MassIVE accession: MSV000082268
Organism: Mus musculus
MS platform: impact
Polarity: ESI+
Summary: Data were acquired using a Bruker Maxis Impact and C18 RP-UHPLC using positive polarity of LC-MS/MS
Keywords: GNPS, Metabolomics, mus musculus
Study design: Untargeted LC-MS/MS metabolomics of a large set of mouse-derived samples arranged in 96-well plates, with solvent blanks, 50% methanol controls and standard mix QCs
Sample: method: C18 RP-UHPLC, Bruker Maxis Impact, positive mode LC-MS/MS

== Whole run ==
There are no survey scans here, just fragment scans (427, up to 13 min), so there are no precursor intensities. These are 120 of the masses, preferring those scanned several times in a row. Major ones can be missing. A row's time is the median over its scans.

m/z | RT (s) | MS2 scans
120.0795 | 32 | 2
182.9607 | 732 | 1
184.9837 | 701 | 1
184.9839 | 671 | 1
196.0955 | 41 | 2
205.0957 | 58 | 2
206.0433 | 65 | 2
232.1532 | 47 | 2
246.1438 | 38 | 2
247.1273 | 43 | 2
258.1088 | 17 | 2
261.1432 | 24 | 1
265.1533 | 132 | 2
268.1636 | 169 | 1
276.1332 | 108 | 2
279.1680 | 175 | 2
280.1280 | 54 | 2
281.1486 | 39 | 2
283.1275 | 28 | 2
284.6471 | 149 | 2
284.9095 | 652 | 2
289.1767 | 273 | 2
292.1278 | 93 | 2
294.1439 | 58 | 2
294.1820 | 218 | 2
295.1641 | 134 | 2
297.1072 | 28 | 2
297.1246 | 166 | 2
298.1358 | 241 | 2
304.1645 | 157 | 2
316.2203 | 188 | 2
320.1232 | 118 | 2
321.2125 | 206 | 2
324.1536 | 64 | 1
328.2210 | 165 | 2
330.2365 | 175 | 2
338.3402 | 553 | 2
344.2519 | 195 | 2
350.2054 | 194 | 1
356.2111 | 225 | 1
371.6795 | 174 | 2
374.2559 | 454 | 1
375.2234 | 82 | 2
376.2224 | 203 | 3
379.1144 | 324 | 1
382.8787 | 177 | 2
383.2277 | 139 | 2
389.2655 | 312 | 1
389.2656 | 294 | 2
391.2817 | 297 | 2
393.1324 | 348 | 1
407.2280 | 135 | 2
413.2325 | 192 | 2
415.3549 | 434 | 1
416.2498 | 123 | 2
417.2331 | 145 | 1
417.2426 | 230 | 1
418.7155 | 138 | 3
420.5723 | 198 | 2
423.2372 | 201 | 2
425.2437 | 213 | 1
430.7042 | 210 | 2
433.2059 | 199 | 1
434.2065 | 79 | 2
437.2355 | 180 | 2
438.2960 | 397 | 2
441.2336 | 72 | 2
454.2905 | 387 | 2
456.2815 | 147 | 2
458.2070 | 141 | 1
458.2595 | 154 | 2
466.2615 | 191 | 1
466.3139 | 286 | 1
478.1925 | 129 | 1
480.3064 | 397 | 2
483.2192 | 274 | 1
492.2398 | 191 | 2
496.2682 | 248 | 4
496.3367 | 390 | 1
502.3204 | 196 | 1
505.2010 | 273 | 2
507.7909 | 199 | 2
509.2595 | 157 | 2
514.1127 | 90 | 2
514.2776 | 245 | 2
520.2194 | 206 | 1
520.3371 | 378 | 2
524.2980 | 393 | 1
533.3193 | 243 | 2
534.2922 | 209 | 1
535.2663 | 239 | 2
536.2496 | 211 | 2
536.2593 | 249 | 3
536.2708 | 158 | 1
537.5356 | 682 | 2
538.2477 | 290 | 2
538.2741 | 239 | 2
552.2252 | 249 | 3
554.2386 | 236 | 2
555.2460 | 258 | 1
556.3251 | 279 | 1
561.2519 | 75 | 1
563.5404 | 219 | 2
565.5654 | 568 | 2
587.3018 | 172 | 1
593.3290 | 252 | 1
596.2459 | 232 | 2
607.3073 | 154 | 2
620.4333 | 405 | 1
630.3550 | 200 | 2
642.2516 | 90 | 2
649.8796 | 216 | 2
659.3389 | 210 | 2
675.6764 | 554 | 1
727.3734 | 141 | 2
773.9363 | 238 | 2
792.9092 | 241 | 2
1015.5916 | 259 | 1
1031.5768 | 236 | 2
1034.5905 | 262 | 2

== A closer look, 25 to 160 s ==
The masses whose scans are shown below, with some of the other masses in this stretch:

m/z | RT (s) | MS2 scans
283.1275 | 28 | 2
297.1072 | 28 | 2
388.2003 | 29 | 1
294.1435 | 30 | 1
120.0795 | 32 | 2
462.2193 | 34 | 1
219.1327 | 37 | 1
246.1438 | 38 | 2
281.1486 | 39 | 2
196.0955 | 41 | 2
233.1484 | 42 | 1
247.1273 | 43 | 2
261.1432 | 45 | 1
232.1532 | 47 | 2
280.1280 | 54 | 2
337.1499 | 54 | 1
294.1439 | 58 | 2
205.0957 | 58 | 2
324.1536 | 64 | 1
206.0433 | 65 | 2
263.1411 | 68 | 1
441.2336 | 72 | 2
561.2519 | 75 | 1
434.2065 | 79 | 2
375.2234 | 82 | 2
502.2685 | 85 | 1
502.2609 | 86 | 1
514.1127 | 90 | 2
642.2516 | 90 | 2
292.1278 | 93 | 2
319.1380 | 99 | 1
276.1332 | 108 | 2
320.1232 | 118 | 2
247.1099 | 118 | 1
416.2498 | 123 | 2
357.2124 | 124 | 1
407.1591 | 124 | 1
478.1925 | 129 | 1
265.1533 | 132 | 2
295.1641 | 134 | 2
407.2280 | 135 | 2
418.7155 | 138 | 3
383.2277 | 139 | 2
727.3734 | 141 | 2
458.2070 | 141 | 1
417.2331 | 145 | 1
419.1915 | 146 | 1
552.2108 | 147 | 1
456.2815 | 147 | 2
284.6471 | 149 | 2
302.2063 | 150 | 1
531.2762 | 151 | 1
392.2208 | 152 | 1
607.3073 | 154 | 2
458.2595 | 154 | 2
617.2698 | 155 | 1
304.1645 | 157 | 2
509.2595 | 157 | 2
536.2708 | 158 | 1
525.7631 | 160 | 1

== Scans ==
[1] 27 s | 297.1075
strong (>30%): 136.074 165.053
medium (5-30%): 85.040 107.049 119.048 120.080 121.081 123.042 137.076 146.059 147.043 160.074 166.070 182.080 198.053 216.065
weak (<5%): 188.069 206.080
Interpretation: Likely Aspartyltyrosine, NC(CC(=O)O)C(=O)NC(Cc1ccc(O)cc1)C(=O)O or a close isomer (C13H16N2O6, [M+H]+). Confidence 0.70.
Peak formulas, by exact mass: 107.049 C7H7O+ | 119.048 C8H7O+ | 123.042 C7H7O2+ | 136.074 C8H10NO+ | 146.059 C9H8NO+ | 147.043 C9H7O2+ | 160.074 C10H10NO+ | 165.053 C9H9O3+ | 166.070 C5H12NO5+ | 182.080 C9H12NO3+ | 188.069 C11H10NO2+ | 198.053 C12H8NO2+ | 206.080 C11H12NO3+

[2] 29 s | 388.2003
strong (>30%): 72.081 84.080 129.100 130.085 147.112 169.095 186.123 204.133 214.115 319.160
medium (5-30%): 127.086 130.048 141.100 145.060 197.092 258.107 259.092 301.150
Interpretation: Fragments with one fitting formula: 130.048 C5H8NO3+, 127.086 C6H11N2O+, 84.080 C5H10N+, 72.081 C4H10N+. Commonly read as 84.080 (lysine or pipecolate immonium), though other structures fit.

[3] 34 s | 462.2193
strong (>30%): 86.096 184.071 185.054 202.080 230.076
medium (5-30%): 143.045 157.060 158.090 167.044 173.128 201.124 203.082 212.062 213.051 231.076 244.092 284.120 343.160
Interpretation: Fragments with one fitting formula: 158.090 C6H12N3O2+, 86.096 C5H12N+.

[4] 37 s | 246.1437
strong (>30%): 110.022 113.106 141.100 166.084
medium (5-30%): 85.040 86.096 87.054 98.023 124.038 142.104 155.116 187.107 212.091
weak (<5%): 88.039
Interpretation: Tentatively Asn-Leu, CC(C)CC(NC(=O)C(N)CC(N)=O)C(=O)O or a related isomer (C10H19N3O4, [M+H]+). Confidence 0.65. Likely class: Carboxylic acids and derivatives.
Peak formulas, by exact mass: 86.096 C5H12N+ | 87.054 C3H7N2O+ | 88.039 C3H6NO2+ | 98.023 C4H4NO2+ | 110.022 C5H4NO2+ | 113.106 C6H13N2+ | 124.038 C6H6NO2+ | 141.100 C7H13N2O+ | 155.116 C8H15N2O+ | 166.084 C9H12NO2+

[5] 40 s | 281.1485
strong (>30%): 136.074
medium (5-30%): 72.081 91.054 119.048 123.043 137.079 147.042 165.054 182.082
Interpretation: Ion C14H21N2O4+, likely [M+H]+ of C14H20N2O4; structure open. Confidence 0.99.
Peak formulas, by exact mass: 91.054 C7H7+ | 119.048 C8H7O+ | 123.043 C7H7O2+ | 136.074 C8H10NO+ | 147.042 C9H7O2+ | 165.054 C9H9O3+

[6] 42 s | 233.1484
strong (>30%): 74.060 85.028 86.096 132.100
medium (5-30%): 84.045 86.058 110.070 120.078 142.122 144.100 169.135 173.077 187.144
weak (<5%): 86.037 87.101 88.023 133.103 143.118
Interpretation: Ion C10H21N2O4+, likely [M+H]+ of C10H20N2O4; structure open. This scan alone may not settle the call. Confidence 0.93.
Peak formulas, by exact mass: 85.028 C4H5O2+ | 86.058 C4H8NO+ | 86.096 C5H12N+ | 132.100 C6H14NO2+ | 142.122 C8H16NO+ | 144.100 C7H14NO2+

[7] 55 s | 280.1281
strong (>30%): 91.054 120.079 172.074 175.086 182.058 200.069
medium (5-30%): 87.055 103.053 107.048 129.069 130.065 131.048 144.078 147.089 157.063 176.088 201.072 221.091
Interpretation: Likely asparaginyl-phenylalanine, NC(=O)CC(N)C(=O)NC(Cc1ccccc1)C(=O)O or a close isomer (C13H17N3O4, [M+H]+). Confidence 0.80.
Peak formulas, by exact mass: 87.055 C3H7N2O+ | 91.054 C7H7+ | 103.053 C8H7+ | 107.048 C7H7O+ | 129.069 C10H9+ | 131.048 C9H7O+ | 144.078 C10H10N+ | 147.089 C9H11N2+ | 157.063 C11H9O+ | 172.074 C11H10NO+ | 182.058 C12H8NO+ | 200.069 C12H10NO2+

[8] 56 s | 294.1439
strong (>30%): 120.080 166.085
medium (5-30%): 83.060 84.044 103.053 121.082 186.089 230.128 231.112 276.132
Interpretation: Likely Gln-Phe, NC(=O)CCC(N)C(=O)NC(Cc1ccccc1)C(=O)O or a close isomer (C14H19N3O4, [M+H]+). Confidence 0.75.
Peak formulas, by exact mass: 83.060 C4H7N2+ | 84.044 C4H6NO+ | 103.053 C8H7+ | 166.085 C9H12NO2+ | 186.089 C12H12NO+ | 276.132 C14H18N3O3+

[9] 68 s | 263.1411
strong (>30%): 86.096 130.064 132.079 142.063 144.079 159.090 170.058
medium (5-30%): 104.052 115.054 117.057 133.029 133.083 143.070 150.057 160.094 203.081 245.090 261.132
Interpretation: Ion C11H23N2O3S+, likely [M+H]+ of C11H22N2O3S; structure open. Confidence 0.89. Likely class: Carboxylic acids and derivatives. This scan alone may not settle the call.
Peak formulas, by exact mass: 86.096 C5H12N+ | 104.052 C4H10NS+ | 117.057 C8H7N+• | 130.064 C9H8N+ | 132.079 C9H10N+ | 144.079 C10H10N+ | 150.057 C5H12NO2S+ | 159.090 C10H11N2+

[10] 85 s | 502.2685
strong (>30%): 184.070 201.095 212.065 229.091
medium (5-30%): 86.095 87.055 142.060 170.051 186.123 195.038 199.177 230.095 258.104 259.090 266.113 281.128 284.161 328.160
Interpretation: Fragments with one fitting formula: 87.055 C3H7N2O+, 86.095 C5H12N+.

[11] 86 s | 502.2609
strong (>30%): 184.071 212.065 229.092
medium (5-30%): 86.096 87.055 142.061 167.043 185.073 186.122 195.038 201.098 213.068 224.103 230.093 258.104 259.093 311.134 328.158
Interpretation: Fragments with one fitting formula: 87.055 C3H7N2O+, 86.096 C5H12N+.

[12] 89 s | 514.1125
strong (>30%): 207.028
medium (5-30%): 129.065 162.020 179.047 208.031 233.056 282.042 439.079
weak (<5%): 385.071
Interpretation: Ion formula probably C20H24N3O11S+. Confidence 0.66. Likely class: Carboxylic acids and derivatives.
Peak formulas, by exact mass: 129.065 C5H9N2O2+ | 162.020 C5H8NO3S+ | 207.028 C10H7O5+ | 282.042 C8H12NO10+ | 439.079 C17H17N3O11+•

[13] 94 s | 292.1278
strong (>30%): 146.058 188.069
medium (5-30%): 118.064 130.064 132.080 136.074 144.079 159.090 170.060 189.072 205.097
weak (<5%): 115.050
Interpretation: Tentatively NC(CO)C(=O)NC(Cc1c[nH]c2ccccc12)C(=O)O or a related isomer (C14H17N3O4, [M+H]+). Confidence 0.68.
Peak formulas, by exact mass: 115.050 C4H7N2O2+ | 118.064 C8H8N+ | 130.064 C9H8N+ | 132.080 C9H10N+ | 136.074 C8H10NO+ | 144.079 C10H10N+ | 146.058 C9H8NO+ | 159.090 C10H11N2+ | 188.069 C11H10NO2+

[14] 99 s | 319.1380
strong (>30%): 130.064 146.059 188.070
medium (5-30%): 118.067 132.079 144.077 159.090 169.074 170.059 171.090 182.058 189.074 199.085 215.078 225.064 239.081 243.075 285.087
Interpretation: Likely Asn-Trp, NC(=O)CC(N)C(=O)NC(Cc1c[nH]c2ccccc12)C(=O)O or a close isomer (C15H18N4O4, [M+H]+). Confidence 0.73.
Peak formulas, by exact mass: 130.064 C9H8N+ | 132.079 C9H10N+ | 146.059 C9H8NO+ | 159.090 C10H11N2+ | 169.074 C11H9N2+ | 170.059 C11H8NO+ | 171.090 C11H11N2+ | 182.058 C12H8NO+ | 188.070 C11H10NO2+ | 199.085 C12H11N2O+ | 225.064 C13H9N2O2+ | 243.075 C13H11N2O3+

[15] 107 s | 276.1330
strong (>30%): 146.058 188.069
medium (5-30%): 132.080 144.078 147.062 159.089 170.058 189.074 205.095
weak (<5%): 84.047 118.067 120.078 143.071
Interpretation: Likely Alanyl-tryptophan, CC(N)C(=O)NC(Cc1c[nH]c2ccccc12)C(=O)O or a close isomer (C14H17N3O3, [M+H]+). Confidence 0.71. Likely class: Carboxylic acids and derivatives.
Peak formulas, by exact mass: 132.080 C9H10N+ | 144.078 C10H10N+ | 146.058 C9H8NO+ | 159.089 C10H11N2+ | 170.058 C11H8NO+ | 188.069 C11H10NO2+ | 205.095 C11H13N2O2+

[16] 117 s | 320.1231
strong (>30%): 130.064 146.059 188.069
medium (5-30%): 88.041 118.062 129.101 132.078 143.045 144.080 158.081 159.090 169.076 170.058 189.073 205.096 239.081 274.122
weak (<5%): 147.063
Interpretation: Tentatively aspartyltryptophan, NC(CC(=O)O)C(=O)NC(Cc1c[nH]c2ccccc12)C(=O)O or a related isomer (C15H17N3O5, [M+H]+). Confidence 0.62. Likely class: Carboxylic acids and derivatives.
Peak formulas, by exact mass: 130.064 C9H8N+ | 144.080 C10H10N+ | 146.059 C9H8NO+ | 159.090 C10H11N2+ | 170.058 C11H8NO+ | 188.069 C11H10NO2+

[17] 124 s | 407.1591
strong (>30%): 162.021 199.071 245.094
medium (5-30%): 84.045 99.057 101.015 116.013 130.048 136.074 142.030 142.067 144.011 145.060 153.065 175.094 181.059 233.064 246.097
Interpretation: Ion formula probably C15H27N4O7S+. Confidence 0.53.
Peak formulas, by exact mass: 101.015 C3H5N2S+ | 130.048 C5H8NO3+ | 136.074 C8H10NO+ | 142.030 C6H8NOS+ | 142.067 C7H12NS+ | 144.011 C5H6NO2S+ | 145.060 C5H9N2O3+ | 153.065 C7H9N2O2+ | 162.021 C5H8NO3S+ | 175.094 C8H15O4+ | 181.059 C8H9N2O3+ | 199.071 C11H9N3O+• | 233.064 C9H13O7+ | 245.094 C10H17N2O3S+

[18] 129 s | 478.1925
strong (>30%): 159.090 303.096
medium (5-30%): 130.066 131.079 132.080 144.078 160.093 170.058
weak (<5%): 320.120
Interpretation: Fragments with one fitting formula: 159.090 C10H11N2+, 132.080 C9H10N+, 131.079 C5H11N2O2+. Commonly read as 159.090 (tryptophan immonium), though other structures fit.

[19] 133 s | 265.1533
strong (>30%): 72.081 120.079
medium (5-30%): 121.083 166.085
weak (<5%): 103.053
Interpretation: Ion C14H21N2O3+, likely [M+H]+ of C14H20N2O3; structure open. Confidence 1.00.
Chance of each structure for C14H20N2O3 [M+H]+: Valylphenylalanine, CC(C)C(N)C(=O)NC(Cc1ccccc1)C(=O)O 0.10 | none of these 0.90
Peak formulas, by exact mass: 103.053 C8H7+ | 166.085 C9H12NO2+

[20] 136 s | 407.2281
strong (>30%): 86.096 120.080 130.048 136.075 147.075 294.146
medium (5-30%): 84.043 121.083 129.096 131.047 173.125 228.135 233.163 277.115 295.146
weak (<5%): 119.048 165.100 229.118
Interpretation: Tentatively Phe-Leu-Gln, CC(C)CC(NC(=O)C(N)Cc1ccccc1)C(=O)NC(CCC(N)=O)C(=O)O or a related isomer (C20H30N4O5, [M+H]+). Confidence 0.52.
Chance of each structure for C20H30N4O5 [M+H]+: Phe-Leu-Gln, CC(C)CC(NC(=O)C(N)Cc1ccccc1)C(=O)NC(CCC(N)=O)C(=O)O 0.41 | Phe-Ile-Gln, CCC(C)C(NC(=O)C(N)Cc1ccccc1)C(=O)NC(CCC(N)=O)C(=O)O 0.08 | none of these 0.51
Peak formulas, by exact mass: 84.043 C4H6NO+ | 86.096 C5H12N+ | 119.048 C8H7O+ | 130.048 C5H8NO3+ | 131.047 C9H7O+ | 136.075 C8H10NO+ | 147.075 C5H11N2O3+ | 165.100 C9H13N2O+ | 233.163 C14H21N2O+ | 277.115 C14H17N2O4+ | 294.146 C19H20NO2+

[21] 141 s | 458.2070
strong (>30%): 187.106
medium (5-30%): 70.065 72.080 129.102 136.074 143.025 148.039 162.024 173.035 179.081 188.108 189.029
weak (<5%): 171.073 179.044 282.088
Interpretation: Fragments with one fitting formula: 72.080 C4H10N+, 70.065 C4H8N+.

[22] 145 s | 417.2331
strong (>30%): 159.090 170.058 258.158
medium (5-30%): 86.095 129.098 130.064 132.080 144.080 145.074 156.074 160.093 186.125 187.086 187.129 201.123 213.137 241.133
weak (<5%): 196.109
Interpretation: Fragments with one fitting formula: 159.090 C10H11N2+, 145.074 C9H9N2+, 144.080 C10H10N+, 132.080 C9H10N+, 130.064 C9H8N+, 86.095 C5H12N+. Commonly read as 159.090 (tryptophan immonium), 130.064 (indole methylene), though other structures fit.

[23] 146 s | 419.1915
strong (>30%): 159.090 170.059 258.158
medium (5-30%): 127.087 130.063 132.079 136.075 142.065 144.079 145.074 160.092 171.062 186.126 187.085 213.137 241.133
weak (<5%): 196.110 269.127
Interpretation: Tentatively CC(C)C(NC(=O)C(N)Cc1c[nH]c2ccccc12)C(=O)NC(CC(=O)O)C(=O)O or a related isomer (C20H26N4O6, [M+H]+). Confidence 0.65.
Peak formulas, by exact mass: 130.063 C9H8N+ | 132.079 C9H10N+ | 136.075 C8H10NO+ | 142.065 C10H8N+ | 144.079 C10H10N+ | 145.074 C9H9N2+ | 159.090 C10H11N2+ | 170.059 C11H8NO+ | 186.126 C13H16N+ | 187.085 C11H11N2O+ | 196.110 C14H14N+ | 213.137 C14H17N2+ | 258.158 C15H20N3O+ | 269.127 C16H17N2O2+

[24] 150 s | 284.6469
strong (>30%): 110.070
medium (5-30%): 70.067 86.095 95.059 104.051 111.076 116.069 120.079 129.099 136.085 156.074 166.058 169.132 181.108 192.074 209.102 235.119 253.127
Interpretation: Unknown.

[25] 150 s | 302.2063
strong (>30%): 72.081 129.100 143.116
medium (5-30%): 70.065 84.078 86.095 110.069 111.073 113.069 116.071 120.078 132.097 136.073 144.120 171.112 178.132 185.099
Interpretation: Ion C14H28N3O4+, likely [M+H]+ of C14H27N3O4; structure open. This scan alone may not settle the call. Confidence 0.91.
Chance of each structure for C14H27N3O4 [M+H]+: Ala-Leu-Val, CC(C)CC(NC(=O)C(C)N)C(=O)NC(C(=O)O)C(C)C 0.11 | Ala-Ile-Val, CCC(C)C(NC(=O)C(C)N)C(=O)NC(C(=O)O)C(C)C 0.10 | Leu-Ala-Val, CC(C)CC(N)C(=O)NC(C)C(=O)NC(C(=O)O)C(C)C 0.03 | none of these 0.76
Peak formulas, by exact mass: 70.065 C4H8N+ | 86.095 C5H12N+ | 113.069 C5H9N2O+ | 136.073 C8H10NO+ | 143.116 C7H15N2O+

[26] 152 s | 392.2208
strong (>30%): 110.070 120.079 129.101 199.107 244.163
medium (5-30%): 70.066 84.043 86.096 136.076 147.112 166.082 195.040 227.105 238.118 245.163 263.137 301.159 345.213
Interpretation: Fragments with one fitting formula: 86.096 C5H12N+, 84.043 C4H6NO+. Commonly read as 86.096 (leucine or isoleucine immonium), though other structures fit.

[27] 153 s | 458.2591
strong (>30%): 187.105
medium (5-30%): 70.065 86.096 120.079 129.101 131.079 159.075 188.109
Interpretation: Fragments with one fitting formula: 159.075 C6H11N2O3+, 86.096 C5H12N+, 70.065 C4H8N+.

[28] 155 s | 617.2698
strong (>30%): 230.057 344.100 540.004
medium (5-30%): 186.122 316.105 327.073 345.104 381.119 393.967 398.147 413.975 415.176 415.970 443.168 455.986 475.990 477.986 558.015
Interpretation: Ion formula probably C35H38N4NaO5+. Confidence 0.50.
Peak formulas, by exact mass: 186.122 C8H16N3O2+ | 415.176 C29H23N2O+

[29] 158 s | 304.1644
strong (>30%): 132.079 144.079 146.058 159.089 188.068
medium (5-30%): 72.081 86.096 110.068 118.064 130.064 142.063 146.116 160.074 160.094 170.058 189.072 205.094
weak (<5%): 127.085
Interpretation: Tentatively Val-trp, CC(C)C(N)C(=O)NC(Cc1c[nH]c2ccccc12)C(=O)O or a related isomer (C16H21N3O3, [M+H]+). Confidence 0.61. Likely class: Carboxylic acids and derivatives.
Peak formulas, by exact mass: 72.081 C4H10N+ | 86.096 C5H12N+ | 118.064 C8H8N+ | 127.085 C6H11N2O+ | 130.064 C9H8N+ | 132.079 C9H10N+ | 142.063 C10H8N+ | 144.079 C10H10N+ | 146.058 C9H8NO+ | 146.116 C7H16NO2+ | 159.089 C10H11N2+ | 160.074 C10H10NO+ | 170.058 C11H8NO+ | 188.068 C11H10NO2+ | 205.094 C11H13N2O2+

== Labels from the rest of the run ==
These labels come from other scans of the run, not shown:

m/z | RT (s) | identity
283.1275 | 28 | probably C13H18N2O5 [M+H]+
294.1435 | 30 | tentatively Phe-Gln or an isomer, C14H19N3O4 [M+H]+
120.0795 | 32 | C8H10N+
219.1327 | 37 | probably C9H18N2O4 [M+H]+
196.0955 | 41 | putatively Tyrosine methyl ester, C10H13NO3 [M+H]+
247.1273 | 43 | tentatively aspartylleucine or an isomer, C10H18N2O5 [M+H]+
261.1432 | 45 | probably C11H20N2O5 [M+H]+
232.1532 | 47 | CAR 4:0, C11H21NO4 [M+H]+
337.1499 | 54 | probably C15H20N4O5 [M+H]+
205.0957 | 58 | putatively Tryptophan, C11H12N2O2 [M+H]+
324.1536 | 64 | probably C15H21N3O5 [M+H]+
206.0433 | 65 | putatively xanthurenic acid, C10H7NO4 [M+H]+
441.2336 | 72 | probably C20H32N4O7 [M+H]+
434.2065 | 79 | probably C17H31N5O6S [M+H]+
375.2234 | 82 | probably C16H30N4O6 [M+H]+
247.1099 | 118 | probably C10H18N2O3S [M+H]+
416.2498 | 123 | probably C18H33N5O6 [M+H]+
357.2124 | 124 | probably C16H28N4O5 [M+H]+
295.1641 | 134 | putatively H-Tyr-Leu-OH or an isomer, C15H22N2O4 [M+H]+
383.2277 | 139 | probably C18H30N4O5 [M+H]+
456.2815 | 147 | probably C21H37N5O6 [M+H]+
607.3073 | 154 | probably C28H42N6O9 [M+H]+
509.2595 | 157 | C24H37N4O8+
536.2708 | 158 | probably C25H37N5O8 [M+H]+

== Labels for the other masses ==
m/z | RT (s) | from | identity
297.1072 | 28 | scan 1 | likely Aspartyltyrosine or an isomer, C13H16N2O6 [M+H]+
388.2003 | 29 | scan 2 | unknown
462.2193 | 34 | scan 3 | unknown
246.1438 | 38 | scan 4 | tentatively Asn-Leu or an isomer, C10H19N3O4 [M+H]+
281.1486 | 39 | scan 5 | probably C14H20N2O4 [M+H]+
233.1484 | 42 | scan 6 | probably C10H20N2O4 [M+H]+
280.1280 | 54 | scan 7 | likely asparaginyl-phenylalanine or an isomer, C13H17N3O4 [M+H]+
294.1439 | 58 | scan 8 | likely Gln-Phe or an isomer, C14H19N3O4 [M+H]+
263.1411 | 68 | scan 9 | probably C11H22N2O3S [M+H]+
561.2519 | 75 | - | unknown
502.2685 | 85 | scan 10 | unknown
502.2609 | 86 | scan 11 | unknown
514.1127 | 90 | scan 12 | tentatively C20H24N3O11S+
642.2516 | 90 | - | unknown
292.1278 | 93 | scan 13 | tentatively NC(CO)C(=O)NC(Cc1c[nH]c2ccccc12)C(=O)O or an isomer, C14H17N3O4 [M+H]+
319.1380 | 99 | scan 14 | likely Asn-Trp or an isomer, C15H18N4O4 [M+H]+
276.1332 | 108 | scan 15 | likely Alanyl-tryptophan or an isomer, C14H17N3O3 [M+H]+
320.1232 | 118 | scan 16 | tentatively aspartyltryptophan or an isomer, C15H17N3O5 [M+H]+
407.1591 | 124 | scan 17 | tentatively C15H27N4O7S+
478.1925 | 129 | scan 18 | unknown
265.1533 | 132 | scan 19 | probably C14H20N2O3 [M+H]+
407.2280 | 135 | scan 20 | tentatively Phe-Leu-Gln or an isomer, C20H30N4O5 [M+H]+
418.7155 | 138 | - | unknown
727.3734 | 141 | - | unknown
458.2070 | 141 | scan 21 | unknown
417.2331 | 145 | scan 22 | unknown
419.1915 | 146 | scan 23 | tentatively CC(C)C(NC(=O)C(N)Cc1c[nH]c2ccccc12)C(=O)NC(CC(=O)O)C(=O)O or an isomer, C20H26N4O6 [M+H]+
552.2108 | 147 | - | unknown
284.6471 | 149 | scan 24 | unknown
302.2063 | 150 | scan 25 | probably C14H27N3O4 [M+H]+
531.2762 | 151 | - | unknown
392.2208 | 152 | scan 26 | unknown
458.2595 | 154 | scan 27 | unknown
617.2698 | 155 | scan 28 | tentatively C35H38N4NaO5+
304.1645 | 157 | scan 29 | tentatively Val-trp or an isomer, C16H21N3O3 [M+H]+
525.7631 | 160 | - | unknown